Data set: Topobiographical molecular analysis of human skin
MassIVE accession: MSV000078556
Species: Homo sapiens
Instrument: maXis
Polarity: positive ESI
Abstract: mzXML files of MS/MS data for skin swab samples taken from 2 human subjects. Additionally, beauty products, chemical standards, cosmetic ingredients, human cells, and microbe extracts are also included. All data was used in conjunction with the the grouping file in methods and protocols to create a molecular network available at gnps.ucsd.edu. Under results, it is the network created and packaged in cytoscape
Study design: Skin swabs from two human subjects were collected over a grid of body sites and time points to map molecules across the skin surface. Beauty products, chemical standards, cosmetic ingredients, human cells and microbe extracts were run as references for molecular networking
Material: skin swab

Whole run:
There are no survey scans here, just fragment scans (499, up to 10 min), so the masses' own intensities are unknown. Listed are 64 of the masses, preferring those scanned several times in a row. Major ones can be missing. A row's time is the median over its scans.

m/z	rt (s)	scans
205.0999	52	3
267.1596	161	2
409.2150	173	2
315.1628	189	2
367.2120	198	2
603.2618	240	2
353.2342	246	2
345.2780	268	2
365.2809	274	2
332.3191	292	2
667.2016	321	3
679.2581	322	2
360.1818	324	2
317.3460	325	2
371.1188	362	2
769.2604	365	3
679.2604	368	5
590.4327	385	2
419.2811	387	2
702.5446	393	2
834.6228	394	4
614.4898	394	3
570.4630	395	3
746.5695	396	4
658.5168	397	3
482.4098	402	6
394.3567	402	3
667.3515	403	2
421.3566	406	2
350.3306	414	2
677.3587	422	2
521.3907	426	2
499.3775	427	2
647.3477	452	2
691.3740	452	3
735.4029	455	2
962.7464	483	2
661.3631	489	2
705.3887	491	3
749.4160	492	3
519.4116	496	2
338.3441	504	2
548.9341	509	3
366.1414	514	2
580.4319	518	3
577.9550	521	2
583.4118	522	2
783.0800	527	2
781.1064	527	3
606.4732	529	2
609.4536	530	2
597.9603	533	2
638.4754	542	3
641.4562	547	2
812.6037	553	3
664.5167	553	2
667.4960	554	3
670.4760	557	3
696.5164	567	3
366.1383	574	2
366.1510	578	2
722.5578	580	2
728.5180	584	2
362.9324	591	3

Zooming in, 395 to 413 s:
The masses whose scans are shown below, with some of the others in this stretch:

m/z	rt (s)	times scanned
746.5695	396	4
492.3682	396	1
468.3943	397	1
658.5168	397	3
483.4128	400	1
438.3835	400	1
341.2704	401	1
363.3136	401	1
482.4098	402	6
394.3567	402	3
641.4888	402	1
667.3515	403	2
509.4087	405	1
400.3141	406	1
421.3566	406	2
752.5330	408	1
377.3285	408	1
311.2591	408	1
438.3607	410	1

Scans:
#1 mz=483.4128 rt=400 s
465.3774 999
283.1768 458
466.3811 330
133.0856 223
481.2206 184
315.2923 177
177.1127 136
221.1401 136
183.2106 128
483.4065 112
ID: C25H56NO7+; most likely C25H52O7 as [M+NH4]+. No structure assigned. What was isolated is the M+1 isotope of that ion. (p = 0.72)

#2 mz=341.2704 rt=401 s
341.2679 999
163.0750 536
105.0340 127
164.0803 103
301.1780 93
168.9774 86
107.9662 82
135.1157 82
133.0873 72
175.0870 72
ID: Best ion formula, uncertain: C20H37O4+. This ion alone may not settle the call. (p = 0.51).
Annotated peaks: 341.2679 C20H37O4+ precursor; 163.0750 C10H11O2+; 135.1157 C10H15+; 105.0340 C7H5O+

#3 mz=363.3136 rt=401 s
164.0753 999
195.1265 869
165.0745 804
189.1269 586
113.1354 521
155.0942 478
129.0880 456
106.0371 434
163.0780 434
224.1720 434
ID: Best ion formula, uncertain: C20H43O5+. This scan alone may not settle the call. Some main peaks are unassigned, so the spectrum may be mixed.

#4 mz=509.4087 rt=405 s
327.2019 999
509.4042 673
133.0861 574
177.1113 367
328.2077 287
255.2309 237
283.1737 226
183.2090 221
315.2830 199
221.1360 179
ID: C27H57O8+; most likely C27H56O8 as [M+H]+. No structure assigned. This scan alone may not settle the call. (p = 0.76).
Chance of each structure for C27H56O8 [M+H]+: CCCCCCCCCCCCCOCCOCCOCCOCCOCCOCCOCCO: 20%; CC(C)CCCCCCCCCCOCCOCCOCCOCCOCCOCCOCCO: 8%; other: 72%
Annotated peaks: 509.4042 C27H57O8+ precursor; 327.2019 C14H31O8+; 283.1737 C12H27O7+; 255.2309 C16H31O2+; 183.2090 C13H27+

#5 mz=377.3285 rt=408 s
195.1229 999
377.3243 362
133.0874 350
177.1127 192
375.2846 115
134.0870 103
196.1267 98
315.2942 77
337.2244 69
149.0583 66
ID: [M+H]+ of C21H44O5; a weak lead is 2-[2-[2-(2-tridecoxyethoxy)ethoxy]ethoxy]ethanol, CCCCCCCCCCCCCOCCOCCOCCOCCO or something close to it. (p = 0.53).
Annotated peaks: 377.3243 C21H45O5+ precursor; 195.1229 C8H19O5+

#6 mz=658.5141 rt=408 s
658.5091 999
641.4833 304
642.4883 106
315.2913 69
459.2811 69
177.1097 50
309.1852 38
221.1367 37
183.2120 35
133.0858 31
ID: Best ion formula, uncertain: C33H72NO11+. (p = 0.87). Likely class: Organooxygen compounds. This scan alone may not settle the call.
Annotated peaks: 658.5091 C33H72NO11+ precursor; 641.4833 C33H69O11+; 459.2811 C20H43O11+; 309.1852 C21H25O2+; 221.1367 C10H21O5+; 177.1097 C8H17O4+; 133.0858 C6H13O3+

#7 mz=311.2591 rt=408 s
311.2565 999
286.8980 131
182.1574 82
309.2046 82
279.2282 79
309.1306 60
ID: Best ion formula, uncertain: C19H35O3+. This scan alone may not settle the call.

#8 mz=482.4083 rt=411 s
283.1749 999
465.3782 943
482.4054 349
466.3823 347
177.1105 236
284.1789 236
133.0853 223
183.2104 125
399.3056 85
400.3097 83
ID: C25H56NO7+; most likely C25H52O7 as [M+NH4]+. No structure assigned. (p = 0.86). Likely class: Organooxygen compounds.
Chance of each structure for C25H52O7 [M+NH4]+: CCCCCCCCCCCCCOCCOCCOCCOCCOCCOCCO: 33%; CC(C)CCCCCCCCCCOCCOCCOCCOCCOCCOCCO: 15%; other: 52%
Annotated peaks: 482.4054 C25H56NO7+ precursor; 465.3782 C25H53O7+; 283.1749 C12H27O7+; 183.2104 C13H27+

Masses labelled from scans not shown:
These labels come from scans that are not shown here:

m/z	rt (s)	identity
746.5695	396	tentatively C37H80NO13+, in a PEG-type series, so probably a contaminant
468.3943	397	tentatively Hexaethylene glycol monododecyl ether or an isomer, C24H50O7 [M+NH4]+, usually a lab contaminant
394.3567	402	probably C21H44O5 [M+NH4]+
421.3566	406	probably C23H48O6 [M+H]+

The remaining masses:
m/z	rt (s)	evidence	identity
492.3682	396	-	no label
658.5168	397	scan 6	tentatively C33H72NO11+, in a PEG-type series, so probably a contaminant
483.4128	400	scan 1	perhaps an isotope peak of C25H56NO7+
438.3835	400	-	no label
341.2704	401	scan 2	tentatively C20H37O4+
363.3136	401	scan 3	tentatively C20H43O5+ (the spectrum may be mixed)
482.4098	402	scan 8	probably C25H52O7 [M+NH4]+
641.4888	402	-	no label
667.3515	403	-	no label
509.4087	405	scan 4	probably C27H56O8 [M+H]+
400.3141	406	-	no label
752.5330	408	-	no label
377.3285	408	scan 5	tentatively 2-[2-[2-(2-tridecoxyethoxy)ethoxy]ethoxy]ethanol or an isomer, C21H44O5 [M+H]+, usually a lab contaminant
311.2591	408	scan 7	tentatively C19H35O3+
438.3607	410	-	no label